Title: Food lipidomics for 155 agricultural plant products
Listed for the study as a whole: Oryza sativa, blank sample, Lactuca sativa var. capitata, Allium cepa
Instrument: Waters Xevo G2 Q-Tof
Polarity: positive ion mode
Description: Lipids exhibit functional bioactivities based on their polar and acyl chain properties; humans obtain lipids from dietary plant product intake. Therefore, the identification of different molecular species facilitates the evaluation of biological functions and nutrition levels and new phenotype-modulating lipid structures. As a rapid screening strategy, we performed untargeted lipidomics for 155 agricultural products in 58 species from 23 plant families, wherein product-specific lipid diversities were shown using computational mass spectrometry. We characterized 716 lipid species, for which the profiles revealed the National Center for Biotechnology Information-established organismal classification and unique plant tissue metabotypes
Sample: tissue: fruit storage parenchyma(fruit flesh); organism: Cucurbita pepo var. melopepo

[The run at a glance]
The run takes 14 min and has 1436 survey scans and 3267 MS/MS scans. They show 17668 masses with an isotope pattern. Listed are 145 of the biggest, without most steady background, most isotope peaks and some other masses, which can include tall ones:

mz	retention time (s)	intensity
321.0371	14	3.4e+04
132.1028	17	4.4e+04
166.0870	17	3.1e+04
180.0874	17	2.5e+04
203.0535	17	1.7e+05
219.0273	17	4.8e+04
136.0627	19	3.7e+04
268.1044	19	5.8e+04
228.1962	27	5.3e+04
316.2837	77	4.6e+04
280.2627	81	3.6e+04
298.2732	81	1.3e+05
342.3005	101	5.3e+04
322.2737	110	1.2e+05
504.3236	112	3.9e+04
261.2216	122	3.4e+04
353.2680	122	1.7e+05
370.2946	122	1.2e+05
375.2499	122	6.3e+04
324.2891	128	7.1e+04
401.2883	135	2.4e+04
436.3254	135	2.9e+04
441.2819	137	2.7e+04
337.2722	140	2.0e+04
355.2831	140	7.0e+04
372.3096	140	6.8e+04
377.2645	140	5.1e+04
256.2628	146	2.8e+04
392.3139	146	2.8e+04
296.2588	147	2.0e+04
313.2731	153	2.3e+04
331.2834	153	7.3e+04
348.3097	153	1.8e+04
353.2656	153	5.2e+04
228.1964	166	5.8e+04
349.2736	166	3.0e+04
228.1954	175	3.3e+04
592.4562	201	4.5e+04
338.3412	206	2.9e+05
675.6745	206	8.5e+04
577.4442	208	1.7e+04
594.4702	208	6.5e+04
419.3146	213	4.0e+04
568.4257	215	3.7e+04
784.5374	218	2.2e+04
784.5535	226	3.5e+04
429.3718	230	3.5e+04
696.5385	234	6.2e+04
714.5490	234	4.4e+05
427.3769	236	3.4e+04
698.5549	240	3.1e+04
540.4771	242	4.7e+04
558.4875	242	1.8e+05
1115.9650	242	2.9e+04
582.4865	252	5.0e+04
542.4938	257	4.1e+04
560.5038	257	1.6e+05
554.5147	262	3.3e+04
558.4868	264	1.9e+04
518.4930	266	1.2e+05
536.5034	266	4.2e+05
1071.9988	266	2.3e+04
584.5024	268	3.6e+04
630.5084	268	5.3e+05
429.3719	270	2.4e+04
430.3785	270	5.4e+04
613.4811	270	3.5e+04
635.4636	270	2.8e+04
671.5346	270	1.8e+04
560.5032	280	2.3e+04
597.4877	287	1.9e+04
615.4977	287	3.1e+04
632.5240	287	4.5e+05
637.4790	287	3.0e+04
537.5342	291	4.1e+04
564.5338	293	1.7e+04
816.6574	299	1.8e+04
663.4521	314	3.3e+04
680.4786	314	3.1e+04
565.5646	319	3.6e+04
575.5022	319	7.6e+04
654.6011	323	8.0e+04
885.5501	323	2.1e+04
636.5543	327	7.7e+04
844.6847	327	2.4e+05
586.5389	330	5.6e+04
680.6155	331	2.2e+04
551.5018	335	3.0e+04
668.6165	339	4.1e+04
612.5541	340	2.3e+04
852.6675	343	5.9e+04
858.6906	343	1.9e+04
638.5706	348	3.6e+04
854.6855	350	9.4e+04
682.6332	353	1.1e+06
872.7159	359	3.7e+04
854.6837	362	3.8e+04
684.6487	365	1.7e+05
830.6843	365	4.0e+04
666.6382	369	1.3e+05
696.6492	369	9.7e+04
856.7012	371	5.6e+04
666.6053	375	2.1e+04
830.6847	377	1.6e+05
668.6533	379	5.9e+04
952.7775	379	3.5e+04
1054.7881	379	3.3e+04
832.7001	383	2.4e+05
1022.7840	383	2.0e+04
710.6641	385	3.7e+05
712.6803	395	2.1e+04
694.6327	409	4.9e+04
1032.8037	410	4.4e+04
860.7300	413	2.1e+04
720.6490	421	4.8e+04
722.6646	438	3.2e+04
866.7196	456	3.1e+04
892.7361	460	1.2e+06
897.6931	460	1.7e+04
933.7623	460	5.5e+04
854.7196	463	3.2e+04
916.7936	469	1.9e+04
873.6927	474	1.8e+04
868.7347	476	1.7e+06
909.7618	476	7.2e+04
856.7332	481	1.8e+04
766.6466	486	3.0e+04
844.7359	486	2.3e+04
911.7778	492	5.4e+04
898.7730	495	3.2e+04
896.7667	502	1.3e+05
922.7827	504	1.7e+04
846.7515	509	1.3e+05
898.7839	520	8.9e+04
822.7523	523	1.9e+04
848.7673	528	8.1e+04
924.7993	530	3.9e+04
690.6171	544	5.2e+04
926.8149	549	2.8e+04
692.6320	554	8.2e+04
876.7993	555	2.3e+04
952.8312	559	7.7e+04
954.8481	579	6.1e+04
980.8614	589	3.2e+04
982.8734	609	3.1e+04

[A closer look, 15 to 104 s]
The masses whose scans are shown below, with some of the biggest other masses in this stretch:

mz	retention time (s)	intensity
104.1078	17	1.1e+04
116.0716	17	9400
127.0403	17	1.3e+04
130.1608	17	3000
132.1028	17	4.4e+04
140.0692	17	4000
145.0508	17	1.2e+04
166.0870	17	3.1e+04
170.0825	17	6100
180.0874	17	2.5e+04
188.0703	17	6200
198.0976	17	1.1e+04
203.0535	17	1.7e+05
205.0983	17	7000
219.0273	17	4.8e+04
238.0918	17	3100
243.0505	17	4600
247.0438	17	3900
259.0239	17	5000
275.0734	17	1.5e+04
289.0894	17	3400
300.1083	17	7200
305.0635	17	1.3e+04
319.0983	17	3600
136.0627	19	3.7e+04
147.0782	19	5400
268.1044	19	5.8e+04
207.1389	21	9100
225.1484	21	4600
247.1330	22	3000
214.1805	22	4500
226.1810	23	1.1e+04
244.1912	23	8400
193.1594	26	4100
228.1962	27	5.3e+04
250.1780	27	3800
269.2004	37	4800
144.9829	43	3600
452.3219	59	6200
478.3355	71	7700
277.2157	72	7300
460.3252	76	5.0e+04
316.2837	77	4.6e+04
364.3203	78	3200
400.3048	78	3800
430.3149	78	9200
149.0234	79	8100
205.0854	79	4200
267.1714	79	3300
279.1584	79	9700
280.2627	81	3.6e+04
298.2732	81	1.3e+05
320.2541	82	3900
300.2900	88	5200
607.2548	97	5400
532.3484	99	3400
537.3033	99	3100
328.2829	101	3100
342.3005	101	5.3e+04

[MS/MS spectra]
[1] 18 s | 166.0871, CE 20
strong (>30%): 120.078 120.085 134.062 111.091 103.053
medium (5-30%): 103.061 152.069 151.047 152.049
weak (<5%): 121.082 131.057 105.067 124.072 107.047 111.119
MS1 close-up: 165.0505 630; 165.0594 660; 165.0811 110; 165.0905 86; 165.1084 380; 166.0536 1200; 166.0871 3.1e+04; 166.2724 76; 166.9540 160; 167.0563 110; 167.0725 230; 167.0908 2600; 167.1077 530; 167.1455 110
Tentative composition C9H12NO2+.

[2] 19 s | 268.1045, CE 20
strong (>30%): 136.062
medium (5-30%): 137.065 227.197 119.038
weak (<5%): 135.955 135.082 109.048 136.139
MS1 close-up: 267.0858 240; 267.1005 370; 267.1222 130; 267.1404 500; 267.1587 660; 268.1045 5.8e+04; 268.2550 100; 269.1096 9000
Likely Adenosine, Nc1ncnc2c1ncn2C1OC(CO)C(O)C1O (C10H13N5O4, [M+H]+). Likely class: Purine nucleosides.
Ranked candidates for C10H13N5O4 [M+H]+: Adenosine, Nc1ncnc2c1ncn2C1OC(CO)C(O)C1O 90% | something else 10%
Assigned peaks: m/z 136.062 C5H6N5+ protonated adenine

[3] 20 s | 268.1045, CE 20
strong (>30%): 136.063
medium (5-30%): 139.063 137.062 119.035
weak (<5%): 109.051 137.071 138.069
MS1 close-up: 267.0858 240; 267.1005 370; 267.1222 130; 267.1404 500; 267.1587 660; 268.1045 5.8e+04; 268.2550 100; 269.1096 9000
C10H14N5O4+; most likely C10H13N5O4 as [M+H]+. No structure assigned. Likely class: Purine nucleosides.
Assigned peaks: m/z 136.063 C5H6N5+ | m/z 109.051 C4H5N4+

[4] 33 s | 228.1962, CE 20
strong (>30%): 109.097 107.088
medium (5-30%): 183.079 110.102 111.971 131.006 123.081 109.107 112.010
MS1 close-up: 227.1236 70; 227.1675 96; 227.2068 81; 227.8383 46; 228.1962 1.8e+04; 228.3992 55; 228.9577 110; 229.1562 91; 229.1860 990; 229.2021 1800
Tentative composition C13H26NO2+. This scan alone may not settle the call. Some main peaks are unassigned, so the spectrum may be mixed.

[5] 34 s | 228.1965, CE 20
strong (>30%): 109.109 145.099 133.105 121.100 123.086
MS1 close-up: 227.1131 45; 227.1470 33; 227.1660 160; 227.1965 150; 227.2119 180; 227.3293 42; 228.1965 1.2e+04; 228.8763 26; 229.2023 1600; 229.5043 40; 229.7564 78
Composition C13H26NO2+; not identified further. This scan alone may not settle the call. Some main peaks are unassigned, so the spectrum may be mixed.

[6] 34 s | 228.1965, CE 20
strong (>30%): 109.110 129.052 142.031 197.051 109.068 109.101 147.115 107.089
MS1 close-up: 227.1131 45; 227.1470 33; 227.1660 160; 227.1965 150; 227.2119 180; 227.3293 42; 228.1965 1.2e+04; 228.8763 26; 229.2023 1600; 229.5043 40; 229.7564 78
Composition C13H26NO2+; not identified further. This scan alone may not settle the call. Some main peaks are unassigned, so the spectrum may be mixed.

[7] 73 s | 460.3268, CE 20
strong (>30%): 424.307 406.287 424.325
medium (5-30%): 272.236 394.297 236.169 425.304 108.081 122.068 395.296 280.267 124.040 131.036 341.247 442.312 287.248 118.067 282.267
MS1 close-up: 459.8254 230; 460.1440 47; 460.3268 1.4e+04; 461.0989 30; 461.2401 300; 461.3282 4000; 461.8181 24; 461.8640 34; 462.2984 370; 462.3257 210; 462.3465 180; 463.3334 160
Losses from the precursor: 2 H2O to 424.307, C6H12O6 to 280.267.

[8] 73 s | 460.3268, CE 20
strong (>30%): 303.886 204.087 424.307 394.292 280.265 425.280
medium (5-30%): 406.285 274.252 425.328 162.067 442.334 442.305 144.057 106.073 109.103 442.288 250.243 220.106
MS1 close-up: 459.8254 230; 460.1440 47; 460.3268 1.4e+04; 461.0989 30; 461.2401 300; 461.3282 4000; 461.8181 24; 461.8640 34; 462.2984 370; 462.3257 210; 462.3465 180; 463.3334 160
Losses from the precursor: 2 H2O to 424.307, C6H12O6 to 280.265.

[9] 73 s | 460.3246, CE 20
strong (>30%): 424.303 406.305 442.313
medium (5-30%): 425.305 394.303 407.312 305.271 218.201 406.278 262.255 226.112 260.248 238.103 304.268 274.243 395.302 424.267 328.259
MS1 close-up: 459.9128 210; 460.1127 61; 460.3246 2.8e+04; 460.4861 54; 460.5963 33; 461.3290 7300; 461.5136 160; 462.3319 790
Losses from the precursor: H2O to 442.313, 2 H2O to 424.303.

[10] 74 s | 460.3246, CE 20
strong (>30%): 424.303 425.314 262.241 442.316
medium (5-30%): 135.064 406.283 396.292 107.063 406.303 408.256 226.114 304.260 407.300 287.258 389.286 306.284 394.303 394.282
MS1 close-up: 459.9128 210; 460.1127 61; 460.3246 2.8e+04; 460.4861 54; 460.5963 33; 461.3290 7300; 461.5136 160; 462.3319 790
Tentative composition C24H46NO7+.
Assigned peaks: m/z 442.316 C24H44NO6+ loss of H2O | m/z 424.303 C24H42NO5+ loss of 2 H2O | m/z 407.300 C21H43O7+ loss of C3H3N | m/z 406.283 C20H40NO7+ loss of C4H6 | m/z 394.282 C19H40NO7+ loss of C5H6 | m/z 287.258 C17H35O3+ | m/z 135.064 C5H11O4+

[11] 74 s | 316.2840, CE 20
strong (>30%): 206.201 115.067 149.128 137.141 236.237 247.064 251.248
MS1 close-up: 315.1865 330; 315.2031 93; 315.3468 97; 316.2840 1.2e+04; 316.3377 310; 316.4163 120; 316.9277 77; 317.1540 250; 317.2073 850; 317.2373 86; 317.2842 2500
Tentative composition C18H38NO3+.

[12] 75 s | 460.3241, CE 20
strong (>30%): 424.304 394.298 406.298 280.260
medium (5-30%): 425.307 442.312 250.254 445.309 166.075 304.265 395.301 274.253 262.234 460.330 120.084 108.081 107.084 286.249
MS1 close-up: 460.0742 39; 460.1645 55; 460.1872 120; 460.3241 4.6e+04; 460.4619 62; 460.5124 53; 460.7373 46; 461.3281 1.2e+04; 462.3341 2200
Tentative composition C24H46NO7+.
Assigned peaks: m/z 460.330 precursor | m/z 442.312 C24H44NO6+ loss of H2O | m/z 424.304 C24H42NO5+ loss of 2 H2O | m/z 406.298 C24H40NO4+ loss of 3 H2O | m/z 394.298 C23H40NO4+ | m/z 250.254 C17H32N+ | m/z 108.081 C7H10N+ | m/z 107.084 C8H11+

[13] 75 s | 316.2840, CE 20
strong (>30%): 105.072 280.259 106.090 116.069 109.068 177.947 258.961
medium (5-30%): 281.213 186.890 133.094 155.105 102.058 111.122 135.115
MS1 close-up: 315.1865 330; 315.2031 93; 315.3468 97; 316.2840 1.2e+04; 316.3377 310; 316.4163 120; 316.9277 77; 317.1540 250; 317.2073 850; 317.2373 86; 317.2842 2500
Tentative composition C18H38NO3+. This scan alone may not settle the call. Some main peaks are unassigned, so the spectrum may be mixed.

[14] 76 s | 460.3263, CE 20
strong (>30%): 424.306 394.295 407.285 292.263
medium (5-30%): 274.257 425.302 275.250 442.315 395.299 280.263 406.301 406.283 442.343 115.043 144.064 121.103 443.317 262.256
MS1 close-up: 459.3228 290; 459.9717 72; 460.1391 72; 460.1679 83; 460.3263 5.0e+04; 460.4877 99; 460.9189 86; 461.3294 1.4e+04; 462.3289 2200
Losses from the precursor: H2O to 442.315, 2 H2O to 424.306, C6H12O6 to 280.263. Low-mass fragments fit 121.103 C9H13+.

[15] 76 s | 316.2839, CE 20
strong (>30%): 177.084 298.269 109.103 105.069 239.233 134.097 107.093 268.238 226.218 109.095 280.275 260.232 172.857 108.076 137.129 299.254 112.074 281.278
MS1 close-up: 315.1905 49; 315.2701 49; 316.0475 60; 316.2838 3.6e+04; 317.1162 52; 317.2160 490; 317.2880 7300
Tentative composition C18H38NO3+. This scan alone may not settle the call. Some main peaks are unassigned, so the spectrum may be mixed.

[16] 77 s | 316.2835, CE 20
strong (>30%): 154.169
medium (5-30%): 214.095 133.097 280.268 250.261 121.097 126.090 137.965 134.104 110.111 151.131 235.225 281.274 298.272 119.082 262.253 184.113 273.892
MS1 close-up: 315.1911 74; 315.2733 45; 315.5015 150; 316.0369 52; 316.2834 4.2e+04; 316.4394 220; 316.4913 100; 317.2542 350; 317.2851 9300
Tentative composition C18H38NO3+. This scan alone may not settle the call. Some main peaks are unassigned, so the spectrum may be mixed.

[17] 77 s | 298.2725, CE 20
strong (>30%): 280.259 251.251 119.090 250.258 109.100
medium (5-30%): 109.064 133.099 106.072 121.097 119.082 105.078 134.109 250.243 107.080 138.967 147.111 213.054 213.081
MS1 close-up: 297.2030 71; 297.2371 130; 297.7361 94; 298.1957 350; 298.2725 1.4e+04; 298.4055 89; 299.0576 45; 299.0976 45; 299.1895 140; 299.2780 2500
Tentative composition C18H36NO2+. Some main peaks are unassigned, so the spectrum may be mixed.

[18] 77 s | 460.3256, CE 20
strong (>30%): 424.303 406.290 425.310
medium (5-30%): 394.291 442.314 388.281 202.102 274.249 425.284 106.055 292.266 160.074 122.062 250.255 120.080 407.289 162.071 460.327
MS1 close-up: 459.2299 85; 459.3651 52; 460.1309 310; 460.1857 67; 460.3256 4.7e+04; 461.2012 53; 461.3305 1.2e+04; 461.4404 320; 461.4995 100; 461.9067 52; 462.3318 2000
Tentative composition C24H46NO7+.
Assigned peaks: m/z 460.327 precursor | m/z 442.314 C24H44NO6+ loss of H2O | m/z 424.303 C24H42NO5+ loss of 2 H2O | m/z 292.266 C19H34NO+ | m/z 250.255 C17H32N+ | m/z 160.074 C10H10NO+ | m/z 120.080 C8H10N+

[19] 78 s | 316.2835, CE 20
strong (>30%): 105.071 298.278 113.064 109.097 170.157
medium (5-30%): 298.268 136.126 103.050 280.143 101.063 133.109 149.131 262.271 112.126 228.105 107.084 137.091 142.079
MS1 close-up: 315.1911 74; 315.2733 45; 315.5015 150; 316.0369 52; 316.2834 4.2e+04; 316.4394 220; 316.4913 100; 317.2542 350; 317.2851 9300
Tentative composition C18H38NO3+. This scan alone may not settle the call. Some main peaks are unassigned, so the spectrum may be mixed.

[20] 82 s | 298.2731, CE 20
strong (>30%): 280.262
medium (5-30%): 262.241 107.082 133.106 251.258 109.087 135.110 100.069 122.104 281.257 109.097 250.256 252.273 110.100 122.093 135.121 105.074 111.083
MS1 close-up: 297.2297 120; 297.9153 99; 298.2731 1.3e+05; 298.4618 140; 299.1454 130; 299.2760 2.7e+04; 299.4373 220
Composition C18H36NO2+; not identified further.
Assigned peaks: m/z 280.262 C18H34NO+ loss of H2O

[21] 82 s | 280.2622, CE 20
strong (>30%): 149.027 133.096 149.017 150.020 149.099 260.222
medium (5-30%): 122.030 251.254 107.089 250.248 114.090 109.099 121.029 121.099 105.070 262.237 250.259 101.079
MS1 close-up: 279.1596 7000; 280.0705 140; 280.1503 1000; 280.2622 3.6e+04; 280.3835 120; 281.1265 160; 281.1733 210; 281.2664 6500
Comes out with scan 20, which has this ion among its fragments, so it may be a piece broken off in the ion source. From this scan alone: Tentative composition C18H34NO+. This ion alone may not settle the call. Some main peaks are unassigned, so the spectrum may be mixed.

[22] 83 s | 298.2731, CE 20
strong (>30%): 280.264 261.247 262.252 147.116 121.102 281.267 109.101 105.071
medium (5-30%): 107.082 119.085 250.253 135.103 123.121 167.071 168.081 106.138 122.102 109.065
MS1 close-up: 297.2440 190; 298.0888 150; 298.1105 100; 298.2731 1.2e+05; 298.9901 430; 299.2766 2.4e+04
Composition C18H36NO2+; not identified further.
Assigned peaks: m/z 280.264 C18H34NO+ loss of H2O | m/z 262.252 C18H32N+ loss of 2 H2O | m/z 250.253 C17H32N+ loss of CH4O2 | m/z 147.116 C11H15+ | m/z 121.102 C9H13+ | m/z 119.085 C9H11+ | m/z 109.101 C8H13+ | m/z 109.065 C7H9O+ | m/z 105.071 C8H9+

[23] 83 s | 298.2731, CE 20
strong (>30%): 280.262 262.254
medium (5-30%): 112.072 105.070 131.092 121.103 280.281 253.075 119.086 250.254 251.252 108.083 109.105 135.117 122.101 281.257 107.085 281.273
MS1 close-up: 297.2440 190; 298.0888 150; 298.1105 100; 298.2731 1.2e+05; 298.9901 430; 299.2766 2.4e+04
Composition C18H36NO2+; not identified further.
Assigned peaks: m/z 280.262 C18H34NO+ loss of H2O | m/z 262.254 C18H32N+ loss of 2 H2O | m/z 250.254 C17H32N+ loss of CH4O2 | m/z 135.117 C10H15+ | m/z 119.086 C9H11+ | m/z 107.085 C8H11+ | m/z 105.070 C8H9+

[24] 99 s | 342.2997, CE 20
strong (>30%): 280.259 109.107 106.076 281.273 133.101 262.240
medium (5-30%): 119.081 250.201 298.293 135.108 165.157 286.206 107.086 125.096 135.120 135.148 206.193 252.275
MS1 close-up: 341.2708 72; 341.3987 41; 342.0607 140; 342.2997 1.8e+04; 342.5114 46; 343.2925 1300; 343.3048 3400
Tentative composition C20H40NO3+. This spectrum alone may not be enough to confirm it. Some main peaks are unassigned, so the spectrum may be mixed.

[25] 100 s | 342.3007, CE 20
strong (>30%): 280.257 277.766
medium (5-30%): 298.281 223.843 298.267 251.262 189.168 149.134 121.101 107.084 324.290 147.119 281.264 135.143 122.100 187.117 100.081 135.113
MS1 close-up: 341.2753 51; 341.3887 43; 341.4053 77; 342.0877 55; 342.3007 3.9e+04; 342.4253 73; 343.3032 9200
Losses from the precursor: H2O to 324.290.

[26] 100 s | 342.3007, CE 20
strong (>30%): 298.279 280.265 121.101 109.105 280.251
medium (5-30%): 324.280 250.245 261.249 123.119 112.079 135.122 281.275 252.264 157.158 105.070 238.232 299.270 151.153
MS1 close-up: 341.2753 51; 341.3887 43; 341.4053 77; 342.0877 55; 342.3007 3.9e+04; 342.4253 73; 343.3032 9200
Low-mass fragments fit 121.101 C9H13+, 105.070 C8H9+.

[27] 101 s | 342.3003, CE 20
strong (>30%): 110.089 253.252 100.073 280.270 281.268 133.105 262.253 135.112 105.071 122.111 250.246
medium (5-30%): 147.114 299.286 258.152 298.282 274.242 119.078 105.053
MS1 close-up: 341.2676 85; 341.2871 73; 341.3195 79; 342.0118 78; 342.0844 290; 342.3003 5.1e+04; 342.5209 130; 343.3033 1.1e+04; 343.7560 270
Low-mass fragments fit 105.071 C8H9+, 105.053 C4H9O3+.

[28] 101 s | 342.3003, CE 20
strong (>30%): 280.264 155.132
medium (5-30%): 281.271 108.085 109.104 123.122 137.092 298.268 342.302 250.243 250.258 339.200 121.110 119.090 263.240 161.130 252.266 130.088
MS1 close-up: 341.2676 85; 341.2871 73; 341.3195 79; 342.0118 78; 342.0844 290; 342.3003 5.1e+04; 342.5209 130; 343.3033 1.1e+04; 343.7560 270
Tentative composition C20H40NO3+.
Assigned peaks: m/z 342.302 precursor | m/z 280.264 C18H34NO+ loss of C2H6O2 | m/z 263.240 C18H31O+ | m/z 252.266 C17H34N+ loss of C3H6O3

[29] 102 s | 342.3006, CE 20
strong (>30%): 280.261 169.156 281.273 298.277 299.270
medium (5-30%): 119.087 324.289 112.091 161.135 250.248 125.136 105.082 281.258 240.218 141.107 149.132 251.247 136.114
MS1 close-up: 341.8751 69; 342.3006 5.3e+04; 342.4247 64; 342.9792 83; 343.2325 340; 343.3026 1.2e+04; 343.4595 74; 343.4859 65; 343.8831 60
Tentative composition C20H40NO3+. Some main peaks are unassigned, so the spectrum may be mixed.

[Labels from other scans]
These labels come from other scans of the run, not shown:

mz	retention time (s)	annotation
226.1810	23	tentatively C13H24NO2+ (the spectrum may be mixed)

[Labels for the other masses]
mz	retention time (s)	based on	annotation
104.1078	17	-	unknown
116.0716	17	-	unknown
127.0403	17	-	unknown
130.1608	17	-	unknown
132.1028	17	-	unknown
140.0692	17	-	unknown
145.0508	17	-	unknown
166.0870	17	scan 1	tentatively C9H12NO2+
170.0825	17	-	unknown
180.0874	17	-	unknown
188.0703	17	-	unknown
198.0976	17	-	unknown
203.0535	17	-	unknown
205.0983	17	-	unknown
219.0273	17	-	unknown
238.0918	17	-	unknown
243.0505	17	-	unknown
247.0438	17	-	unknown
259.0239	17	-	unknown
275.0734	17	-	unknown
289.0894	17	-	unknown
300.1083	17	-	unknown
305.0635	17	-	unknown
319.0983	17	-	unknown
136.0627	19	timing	probably an in-source fragment of the molecule that gives 268.1044 (likely Adenosine)
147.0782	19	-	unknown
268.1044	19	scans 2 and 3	likely Adenosine, C10H13N5O4 [M+H]+
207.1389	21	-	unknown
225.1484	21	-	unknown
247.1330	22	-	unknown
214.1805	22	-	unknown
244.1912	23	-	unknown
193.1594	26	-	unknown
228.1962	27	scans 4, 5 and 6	tentatively C13H26NO2+ (the spectrum may be mixed)
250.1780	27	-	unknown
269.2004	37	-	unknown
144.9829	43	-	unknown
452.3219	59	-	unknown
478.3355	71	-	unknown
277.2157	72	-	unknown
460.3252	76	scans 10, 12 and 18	tentatively C24H46NO7+
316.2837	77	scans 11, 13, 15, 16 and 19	tentatively C18H38NO3+
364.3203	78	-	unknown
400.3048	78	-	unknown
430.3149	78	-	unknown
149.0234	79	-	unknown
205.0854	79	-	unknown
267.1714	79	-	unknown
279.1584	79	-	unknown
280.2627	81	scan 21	tentatively C18H34NO+ (the spectrum may be mixed)
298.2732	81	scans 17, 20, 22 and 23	tentatively C18H36NO2+ (the spectrum may be mixed)
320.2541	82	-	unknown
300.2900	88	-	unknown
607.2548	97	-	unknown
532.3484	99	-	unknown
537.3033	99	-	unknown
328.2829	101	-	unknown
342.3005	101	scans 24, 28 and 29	tentatively C20H40NO3+ (the spectrum may be mixed)

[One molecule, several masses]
- At 19 s, 2 masses probably come from one molecule, likely Adenosine (C10H13N5O4): 268.1044 [M+H]+ and 136.0627 fragment.